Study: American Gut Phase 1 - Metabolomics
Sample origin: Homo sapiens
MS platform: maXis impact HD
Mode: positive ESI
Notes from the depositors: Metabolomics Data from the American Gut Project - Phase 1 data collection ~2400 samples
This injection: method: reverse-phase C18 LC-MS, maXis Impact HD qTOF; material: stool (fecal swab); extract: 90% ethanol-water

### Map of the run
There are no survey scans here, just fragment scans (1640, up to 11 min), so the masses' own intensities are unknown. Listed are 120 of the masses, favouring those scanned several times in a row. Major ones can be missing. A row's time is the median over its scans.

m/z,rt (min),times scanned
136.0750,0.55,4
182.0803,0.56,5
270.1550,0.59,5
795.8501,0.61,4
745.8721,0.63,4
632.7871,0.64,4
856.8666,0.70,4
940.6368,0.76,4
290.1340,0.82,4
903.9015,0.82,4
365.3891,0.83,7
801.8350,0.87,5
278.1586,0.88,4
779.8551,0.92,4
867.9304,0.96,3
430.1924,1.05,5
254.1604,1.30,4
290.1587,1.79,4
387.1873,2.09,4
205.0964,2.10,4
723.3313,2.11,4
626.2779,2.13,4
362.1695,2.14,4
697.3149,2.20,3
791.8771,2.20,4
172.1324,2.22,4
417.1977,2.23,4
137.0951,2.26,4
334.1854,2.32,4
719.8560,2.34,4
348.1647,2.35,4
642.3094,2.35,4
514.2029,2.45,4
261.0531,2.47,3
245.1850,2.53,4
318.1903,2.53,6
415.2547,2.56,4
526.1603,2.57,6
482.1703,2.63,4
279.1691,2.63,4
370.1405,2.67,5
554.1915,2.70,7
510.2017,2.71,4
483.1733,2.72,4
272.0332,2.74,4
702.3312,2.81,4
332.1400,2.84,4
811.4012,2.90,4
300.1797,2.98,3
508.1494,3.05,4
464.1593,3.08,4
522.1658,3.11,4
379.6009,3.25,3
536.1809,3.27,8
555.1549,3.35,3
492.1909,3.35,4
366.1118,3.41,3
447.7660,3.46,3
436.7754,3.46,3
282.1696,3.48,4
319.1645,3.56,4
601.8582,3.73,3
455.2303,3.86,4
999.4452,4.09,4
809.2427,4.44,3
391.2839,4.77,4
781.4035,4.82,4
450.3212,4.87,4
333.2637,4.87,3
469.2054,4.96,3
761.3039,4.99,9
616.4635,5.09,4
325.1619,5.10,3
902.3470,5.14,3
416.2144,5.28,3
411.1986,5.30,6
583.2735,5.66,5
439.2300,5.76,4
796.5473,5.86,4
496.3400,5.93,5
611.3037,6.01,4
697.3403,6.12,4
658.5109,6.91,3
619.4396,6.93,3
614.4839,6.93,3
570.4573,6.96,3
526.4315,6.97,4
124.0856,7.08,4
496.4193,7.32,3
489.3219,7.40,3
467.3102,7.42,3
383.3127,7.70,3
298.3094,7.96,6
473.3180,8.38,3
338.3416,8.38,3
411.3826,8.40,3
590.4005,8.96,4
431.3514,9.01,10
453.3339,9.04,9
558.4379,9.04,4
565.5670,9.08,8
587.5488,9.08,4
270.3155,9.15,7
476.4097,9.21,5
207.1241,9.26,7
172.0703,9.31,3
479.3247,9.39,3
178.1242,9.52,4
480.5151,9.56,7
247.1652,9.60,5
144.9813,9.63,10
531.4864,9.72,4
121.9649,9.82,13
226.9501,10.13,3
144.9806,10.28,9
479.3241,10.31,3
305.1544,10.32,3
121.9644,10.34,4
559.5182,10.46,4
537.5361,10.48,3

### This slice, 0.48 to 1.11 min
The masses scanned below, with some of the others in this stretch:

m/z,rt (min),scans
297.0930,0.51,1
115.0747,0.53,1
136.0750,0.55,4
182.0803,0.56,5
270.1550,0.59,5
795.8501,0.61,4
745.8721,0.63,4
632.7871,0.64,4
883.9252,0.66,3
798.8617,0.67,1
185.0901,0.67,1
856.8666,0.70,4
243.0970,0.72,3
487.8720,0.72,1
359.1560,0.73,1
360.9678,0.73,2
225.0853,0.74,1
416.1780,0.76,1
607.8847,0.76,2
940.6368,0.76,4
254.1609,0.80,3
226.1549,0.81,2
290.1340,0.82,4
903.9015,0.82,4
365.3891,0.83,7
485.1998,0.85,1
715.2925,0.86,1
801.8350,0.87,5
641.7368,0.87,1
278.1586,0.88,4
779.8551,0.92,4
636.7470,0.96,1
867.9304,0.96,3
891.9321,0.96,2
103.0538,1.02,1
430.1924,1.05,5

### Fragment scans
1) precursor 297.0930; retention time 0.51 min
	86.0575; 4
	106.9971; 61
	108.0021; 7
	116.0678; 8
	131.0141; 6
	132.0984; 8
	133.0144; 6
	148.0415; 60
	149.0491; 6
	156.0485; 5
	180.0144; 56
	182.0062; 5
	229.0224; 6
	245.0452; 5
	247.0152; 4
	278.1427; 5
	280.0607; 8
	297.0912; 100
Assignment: Best ion formula, uncertain: C10H21N2O4S2+. A better scan would help confirm this.
Peak assignments:
  133.0144 C5H9S2+
  148.0415 C5H10NO2S+
  180.0144 C5H10NO2S2+
  297.0912 C10H21N2O4S2+ precursor

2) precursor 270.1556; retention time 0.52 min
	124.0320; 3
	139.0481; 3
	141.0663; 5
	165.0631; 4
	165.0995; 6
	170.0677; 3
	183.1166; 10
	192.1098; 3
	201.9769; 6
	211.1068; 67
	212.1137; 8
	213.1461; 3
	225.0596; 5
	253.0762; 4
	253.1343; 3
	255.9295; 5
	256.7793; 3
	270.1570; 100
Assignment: Best ion formula, uncertain: C11H20N5O3+. A better scan would help confirm this.
Peak assignments:
  141.0663 C6H9N2O2+
  170.0677 C5H8N5O2+
  192.1098 C5H14N5O3+ loss of C6H6
  211.1068 C10H15N2O3+ loss of CH5N3
  212.1137 C8H14N5O2+ loss of C3H6O
  270.1570 C11H20N5O3+ precursor

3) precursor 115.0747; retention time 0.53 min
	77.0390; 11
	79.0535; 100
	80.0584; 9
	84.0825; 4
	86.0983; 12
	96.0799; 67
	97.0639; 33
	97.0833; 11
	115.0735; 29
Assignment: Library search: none. No confident formula. Precursor loses H2O to 97.0639, 2 H2O to 79.0535.

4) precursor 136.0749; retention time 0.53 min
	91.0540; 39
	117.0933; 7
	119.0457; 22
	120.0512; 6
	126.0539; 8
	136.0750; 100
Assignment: Best ion formula, uncertain: C8H10NO+. Possibly formed in the source.

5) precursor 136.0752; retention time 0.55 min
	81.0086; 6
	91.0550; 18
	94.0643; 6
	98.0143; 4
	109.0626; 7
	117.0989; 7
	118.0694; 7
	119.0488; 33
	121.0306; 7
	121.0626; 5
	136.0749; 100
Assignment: Ion formula C8H10NO+; adduct and structure open. A better scan would help confirm this.
Peak assignments:
  91.0550 C7H7+ loss of CH3NO
  94.0643 C6H8N+ loss of C2H2O
  119.0488 C8H7O+ loss of NH3
  136.0749 C8H10NO+ precursor

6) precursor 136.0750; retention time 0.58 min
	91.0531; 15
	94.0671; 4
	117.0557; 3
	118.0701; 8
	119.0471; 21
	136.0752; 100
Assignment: Best ion formula, uncertain: C8H10NO+. Possibly formed in the source.

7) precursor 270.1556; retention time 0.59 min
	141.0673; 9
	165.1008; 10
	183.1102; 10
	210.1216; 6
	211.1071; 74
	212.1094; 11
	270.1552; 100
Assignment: Best ion formula, uncertain: C11H20N5O3+. A better scan would help confirm this.
Peak assignments:
  165.1008 C7H11N5+•
  183.1102 C7H13N5O+•
  211.1071 C10H15N2O3+ loss of CH5N3
  270.1552 C11H20N5O3+ precursor

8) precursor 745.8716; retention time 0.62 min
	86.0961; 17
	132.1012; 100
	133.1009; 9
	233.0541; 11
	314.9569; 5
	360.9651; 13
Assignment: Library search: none. No confident formula. Small ions: 133.1009 C10H13+, 86.0961 C5H12N+.

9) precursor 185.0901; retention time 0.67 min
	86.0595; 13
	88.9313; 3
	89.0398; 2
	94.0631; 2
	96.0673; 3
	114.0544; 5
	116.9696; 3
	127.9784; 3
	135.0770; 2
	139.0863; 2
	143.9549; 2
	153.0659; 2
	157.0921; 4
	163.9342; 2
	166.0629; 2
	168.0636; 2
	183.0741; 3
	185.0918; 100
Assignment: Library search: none. No confident formula. Precursor loses NH3 to 168.0636. Small ions: 114.0544 C5H8NO2+, 86.0595 C4H8NO+.

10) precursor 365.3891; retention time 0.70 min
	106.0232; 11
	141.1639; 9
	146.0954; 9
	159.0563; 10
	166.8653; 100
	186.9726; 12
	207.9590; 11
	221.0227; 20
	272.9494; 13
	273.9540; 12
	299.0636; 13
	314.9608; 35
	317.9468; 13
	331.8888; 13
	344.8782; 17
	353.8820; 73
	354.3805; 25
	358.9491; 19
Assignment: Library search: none. No confident formula. Small ions: 146.0954 C10H12N+, 141.1639 C10H21+.

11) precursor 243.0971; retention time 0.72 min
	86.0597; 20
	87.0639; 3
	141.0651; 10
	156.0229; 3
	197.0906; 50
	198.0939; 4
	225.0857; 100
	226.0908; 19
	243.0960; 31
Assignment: Likely formula C10H14N2O5 ([M+H]+, ion C10H15N2O5+).
Chance of each structure for C10H14N2O5 [M+H]+:
  O=C(O)CCC1NC(=O)C2CC(O)CN2C1=O (in silico) 21%
  none of these 79%
Peak assignments:
  86.0597 C4H8NO+
  141.0651 C6H9N2O2+
  197.0906 C9H13N2O3+ loss of CH2O2
  225.0857 C10H13N2O4+ loss of H2O
  243.0960 C10H15N2O5+ precursor

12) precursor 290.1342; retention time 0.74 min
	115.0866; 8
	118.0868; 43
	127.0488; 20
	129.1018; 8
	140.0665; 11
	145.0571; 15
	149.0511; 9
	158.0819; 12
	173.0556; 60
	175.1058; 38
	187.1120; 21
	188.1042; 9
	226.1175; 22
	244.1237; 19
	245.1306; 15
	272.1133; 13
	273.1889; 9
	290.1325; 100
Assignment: Likely formula C11H19N3O6 ([M+H]+, ion C11H20N3O6+).

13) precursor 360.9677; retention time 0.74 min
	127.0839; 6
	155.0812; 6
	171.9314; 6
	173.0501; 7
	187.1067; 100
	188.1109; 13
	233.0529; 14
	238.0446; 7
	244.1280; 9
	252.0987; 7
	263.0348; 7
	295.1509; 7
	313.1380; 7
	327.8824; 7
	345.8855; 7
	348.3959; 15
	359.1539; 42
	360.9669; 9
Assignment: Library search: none. No confident formula.

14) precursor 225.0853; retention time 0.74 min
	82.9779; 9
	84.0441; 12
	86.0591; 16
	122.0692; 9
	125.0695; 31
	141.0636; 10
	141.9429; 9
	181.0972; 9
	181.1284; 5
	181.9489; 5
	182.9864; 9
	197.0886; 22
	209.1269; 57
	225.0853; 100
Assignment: Best ion formula, uncertain: C10H13N2O4+.

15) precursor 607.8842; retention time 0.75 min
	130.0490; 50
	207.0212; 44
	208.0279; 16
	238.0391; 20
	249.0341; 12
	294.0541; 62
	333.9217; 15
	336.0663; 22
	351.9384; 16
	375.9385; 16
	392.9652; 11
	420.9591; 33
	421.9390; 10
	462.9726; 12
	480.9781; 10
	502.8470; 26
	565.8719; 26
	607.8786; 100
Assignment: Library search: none. No confident formula. Precursor loses C2H2O to 565.8719. Small ions: 130.0490 C5H8NO3+.

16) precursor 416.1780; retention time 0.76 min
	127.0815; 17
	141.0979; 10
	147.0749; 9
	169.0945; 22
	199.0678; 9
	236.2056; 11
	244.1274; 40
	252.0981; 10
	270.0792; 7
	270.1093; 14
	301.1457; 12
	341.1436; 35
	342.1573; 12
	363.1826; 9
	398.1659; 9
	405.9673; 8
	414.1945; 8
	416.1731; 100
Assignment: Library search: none. No confident formula. Precursor loses H2O to 398.1659.

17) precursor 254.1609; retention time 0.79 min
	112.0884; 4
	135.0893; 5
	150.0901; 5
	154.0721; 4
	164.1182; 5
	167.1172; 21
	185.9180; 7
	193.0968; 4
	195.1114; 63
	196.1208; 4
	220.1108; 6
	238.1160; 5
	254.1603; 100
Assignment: [M+H]+ of C11H19N5O2; a weak lead is Verpacamide A, NC(N)=NCCCC1NC(=O)C2CCCN2C1=O or something close to it.
Peak assignments:
  150.0901 C9H12NO+
  154.0721 C5H8N5O+
  164.1182 C9H14N3+ loss of C2H6N2O2
  167.1172 C9H15N2O+ loss of C2H5N3O
  193.0968 C10H13N2O2+ loss of CH7N3
  254.1603 C11H20N5O2+ precursor

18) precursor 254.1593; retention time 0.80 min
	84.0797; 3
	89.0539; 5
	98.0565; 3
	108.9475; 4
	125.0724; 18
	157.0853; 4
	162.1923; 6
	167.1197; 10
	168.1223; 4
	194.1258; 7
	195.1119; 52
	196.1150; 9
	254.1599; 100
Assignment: [M+H]+ of C11H19N5O2; a weak lead is Verpacamide A, NC(N)=NCCCC1NC(=O)C2CCCN2C1=O or something close to it. A better scan would help confirm this.
Peak assignments:
  84.0797 C5H10N+
  195.1119 C10H15N2O2+ loss of CH5N3
  254.1599 C11H20N5O2+ precursor

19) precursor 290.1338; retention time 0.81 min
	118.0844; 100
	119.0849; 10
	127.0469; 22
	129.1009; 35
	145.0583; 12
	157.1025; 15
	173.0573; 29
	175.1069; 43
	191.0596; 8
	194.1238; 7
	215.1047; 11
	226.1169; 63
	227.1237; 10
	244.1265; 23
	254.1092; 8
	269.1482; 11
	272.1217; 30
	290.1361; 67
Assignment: Likely formula C11H19N3O6 ([M+H]+, ion C11H20N3O6+).

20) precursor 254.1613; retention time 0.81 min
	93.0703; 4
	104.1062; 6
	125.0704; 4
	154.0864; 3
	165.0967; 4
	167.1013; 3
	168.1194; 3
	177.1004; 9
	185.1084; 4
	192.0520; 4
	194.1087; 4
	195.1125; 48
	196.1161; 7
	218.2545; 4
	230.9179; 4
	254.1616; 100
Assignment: [M+H]+ of C11H19N5O2; a weak lead is Verpacamide A, NC(N)=NCCCC1NC(=O)C2CCCN2C1=O or something close to it. A better scan would help confirm this.
Peak assignments:
  93.0703 C7H9+
  104.1062 C5H14NO+
  125.0704 C6H9N2O+
  154.0864 C8H12NO2+
  195.1125 C10H15N2O2+ loss of CH5N3
  254.1616 C11H20N5O2+ precursor

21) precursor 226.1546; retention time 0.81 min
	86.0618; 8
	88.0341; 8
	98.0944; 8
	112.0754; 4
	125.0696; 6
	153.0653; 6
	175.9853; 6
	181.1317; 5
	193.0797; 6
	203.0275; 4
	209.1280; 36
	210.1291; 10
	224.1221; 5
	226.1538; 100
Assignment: Best ion formula, uncertain: C11H20N3O2+.

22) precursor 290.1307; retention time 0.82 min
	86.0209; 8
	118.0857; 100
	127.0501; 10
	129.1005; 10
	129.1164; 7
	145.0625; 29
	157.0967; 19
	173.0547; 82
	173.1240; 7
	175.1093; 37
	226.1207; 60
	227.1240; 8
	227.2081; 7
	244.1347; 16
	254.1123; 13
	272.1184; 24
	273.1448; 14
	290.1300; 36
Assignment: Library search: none. No confident formula. Small ions: 118.0857 C5H12NO2+.

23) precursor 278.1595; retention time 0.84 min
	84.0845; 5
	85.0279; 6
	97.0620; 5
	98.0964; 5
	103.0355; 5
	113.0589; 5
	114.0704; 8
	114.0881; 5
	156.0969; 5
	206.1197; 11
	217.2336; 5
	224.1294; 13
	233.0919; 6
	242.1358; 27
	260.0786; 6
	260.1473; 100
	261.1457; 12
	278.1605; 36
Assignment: Best ion formula, uncertain: C12H24NO6+.
Chance of each structure for C12H23NO6 [M+H]+:
  O=C(O)CCCCCN1CC(O)C(O)C(O)C1CO 39%
  none of these 61%
Peak assignments:
  85.0279 C4H5O2+
  98.0964 C6H12N+
  113.0589 C6H9O2+
  260.1473 C12H22NO5+ loss of H2O
  278.1605 C12H24NO6+ precursor

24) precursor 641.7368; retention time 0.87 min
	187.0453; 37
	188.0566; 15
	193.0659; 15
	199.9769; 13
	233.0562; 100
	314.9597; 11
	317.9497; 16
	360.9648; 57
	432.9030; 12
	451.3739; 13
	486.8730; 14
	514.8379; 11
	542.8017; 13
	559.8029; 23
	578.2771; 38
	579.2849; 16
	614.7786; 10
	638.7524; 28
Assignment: Reads as inorganic or metal-containing ion.

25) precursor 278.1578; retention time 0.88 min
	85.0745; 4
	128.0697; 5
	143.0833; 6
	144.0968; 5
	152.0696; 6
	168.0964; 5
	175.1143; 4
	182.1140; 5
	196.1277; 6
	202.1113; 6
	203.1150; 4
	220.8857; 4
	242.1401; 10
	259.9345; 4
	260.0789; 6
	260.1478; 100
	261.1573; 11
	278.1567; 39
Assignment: Likely formula C12H23NO6 ([M+H]+, ion C12H24NO6+). A better scan would help confirm this.
Peak assignments:
  128.0697 C6H10NO2+
  152.0696 C8H10NO2+
  260.1478 C12H22NO5+ loss of H2O
  278.1567 C12H24NO6+ precursor

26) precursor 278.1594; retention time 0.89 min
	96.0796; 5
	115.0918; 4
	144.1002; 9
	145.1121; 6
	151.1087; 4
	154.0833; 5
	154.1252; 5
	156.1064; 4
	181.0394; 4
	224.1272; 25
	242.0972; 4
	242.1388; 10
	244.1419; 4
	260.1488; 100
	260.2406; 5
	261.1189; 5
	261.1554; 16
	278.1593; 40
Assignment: Best ion formula, uncertain: C12H24NO6+.
Chance of each structure for C12H23NO6 [M+H]+:
  O=C(O)CCCCCN1CC(O)C(O)C(O)C1CO 29%
  OCC(O)CC(O)C1CCC2C(O)C(O)C(CO)N12 7%
  none of these 64%
Peak assignments:
  224.1272 C12H18NO3+ loss of 3 H2O
  242.1388 C12H20NO4+ loss of 2 H2O
  260.1488 C12H22NO5+ loss of H2O
  278.1593 C12H24NO6+ precursor

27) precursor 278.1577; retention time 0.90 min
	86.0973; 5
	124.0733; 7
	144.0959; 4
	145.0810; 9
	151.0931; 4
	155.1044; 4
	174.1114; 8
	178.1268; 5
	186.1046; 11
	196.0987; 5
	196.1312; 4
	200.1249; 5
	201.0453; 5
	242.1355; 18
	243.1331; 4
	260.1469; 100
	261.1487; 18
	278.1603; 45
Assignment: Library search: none. Candidate ion formulas, none certain: C16H24NOS+, score 0.12. Precursor loses H2O to 260.1469, 2 H2O to 242.1355.

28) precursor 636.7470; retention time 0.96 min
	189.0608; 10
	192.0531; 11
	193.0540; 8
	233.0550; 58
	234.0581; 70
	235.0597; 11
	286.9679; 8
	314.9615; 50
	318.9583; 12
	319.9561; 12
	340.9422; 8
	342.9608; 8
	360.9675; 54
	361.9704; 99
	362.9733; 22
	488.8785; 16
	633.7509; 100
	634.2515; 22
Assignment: Reads as inorganic or metal-containing ion.

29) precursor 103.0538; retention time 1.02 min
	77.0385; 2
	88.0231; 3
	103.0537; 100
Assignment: Best ion formula, uncertain: C8H7+. A better scan would help confirm this.

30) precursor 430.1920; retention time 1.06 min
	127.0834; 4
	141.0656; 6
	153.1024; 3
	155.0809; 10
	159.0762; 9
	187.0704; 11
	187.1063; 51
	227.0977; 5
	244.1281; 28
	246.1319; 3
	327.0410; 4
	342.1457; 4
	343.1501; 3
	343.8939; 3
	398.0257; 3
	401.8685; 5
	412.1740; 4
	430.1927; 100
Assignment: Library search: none. No confident formula. Small ions: 159.0762 C6H11N2O3+, 153.1024 C8H13N2O+, 141.0656 C6H9N2O2+.

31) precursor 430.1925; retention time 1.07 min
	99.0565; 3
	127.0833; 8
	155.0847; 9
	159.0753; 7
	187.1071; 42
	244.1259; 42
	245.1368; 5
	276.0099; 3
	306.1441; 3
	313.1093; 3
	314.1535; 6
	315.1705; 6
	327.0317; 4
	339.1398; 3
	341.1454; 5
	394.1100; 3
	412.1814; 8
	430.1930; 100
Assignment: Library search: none. No confident formula. Precursor loses H2O to 412.1814. Small ions: 159.0753 C6H11N2O3+, 155.0847 C12H11+.

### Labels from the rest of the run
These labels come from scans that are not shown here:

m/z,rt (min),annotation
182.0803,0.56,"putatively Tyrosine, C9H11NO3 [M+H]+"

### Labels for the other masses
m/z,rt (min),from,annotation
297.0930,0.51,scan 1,tentatively C10H21N2O4S2+
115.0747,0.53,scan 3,unlabelled
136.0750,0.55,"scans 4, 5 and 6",tentatively C8H10NO+
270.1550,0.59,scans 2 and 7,tentatively C11H20N5O3+
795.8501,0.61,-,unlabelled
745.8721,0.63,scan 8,unlabelled
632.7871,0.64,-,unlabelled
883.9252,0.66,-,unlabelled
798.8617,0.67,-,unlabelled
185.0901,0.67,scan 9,unlabelled
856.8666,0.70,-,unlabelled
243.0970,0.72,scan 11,probably C10H14N2O5 [M+H]+
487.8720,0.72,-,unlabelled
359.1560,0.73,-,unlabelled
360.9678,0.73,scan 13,unlabelled
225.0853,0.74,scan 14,tentatively C10H13N2O4+
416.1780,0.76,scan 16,unlabelled
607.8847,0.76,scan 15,unlabelled
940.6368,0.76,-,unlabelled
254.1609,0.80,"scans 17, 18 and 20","tentatively Verpacamide A or an isomer, C11H19N5O2 [M+H]+"
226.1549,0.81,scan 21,tentatively C11H20N3O2+
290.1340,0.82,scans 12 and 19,probably C11H19N3O6 [M+H]+
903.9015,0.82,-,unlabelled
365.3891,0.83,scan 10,unlabelled
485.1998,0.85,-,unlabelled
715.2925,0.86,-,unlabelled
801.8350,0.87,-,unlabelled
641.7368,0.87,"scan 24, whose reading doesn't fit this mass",unlabelled
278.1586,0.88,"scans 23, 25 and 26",probably C12H23NO6 [M+H]+
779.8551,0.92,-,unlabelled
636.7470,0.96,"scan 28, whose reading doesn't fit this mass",unlabelled
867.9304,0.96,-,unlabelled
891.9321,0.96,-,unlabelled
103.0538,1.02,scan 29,tentatively C8H7+
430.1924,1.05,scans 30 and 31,unlabelled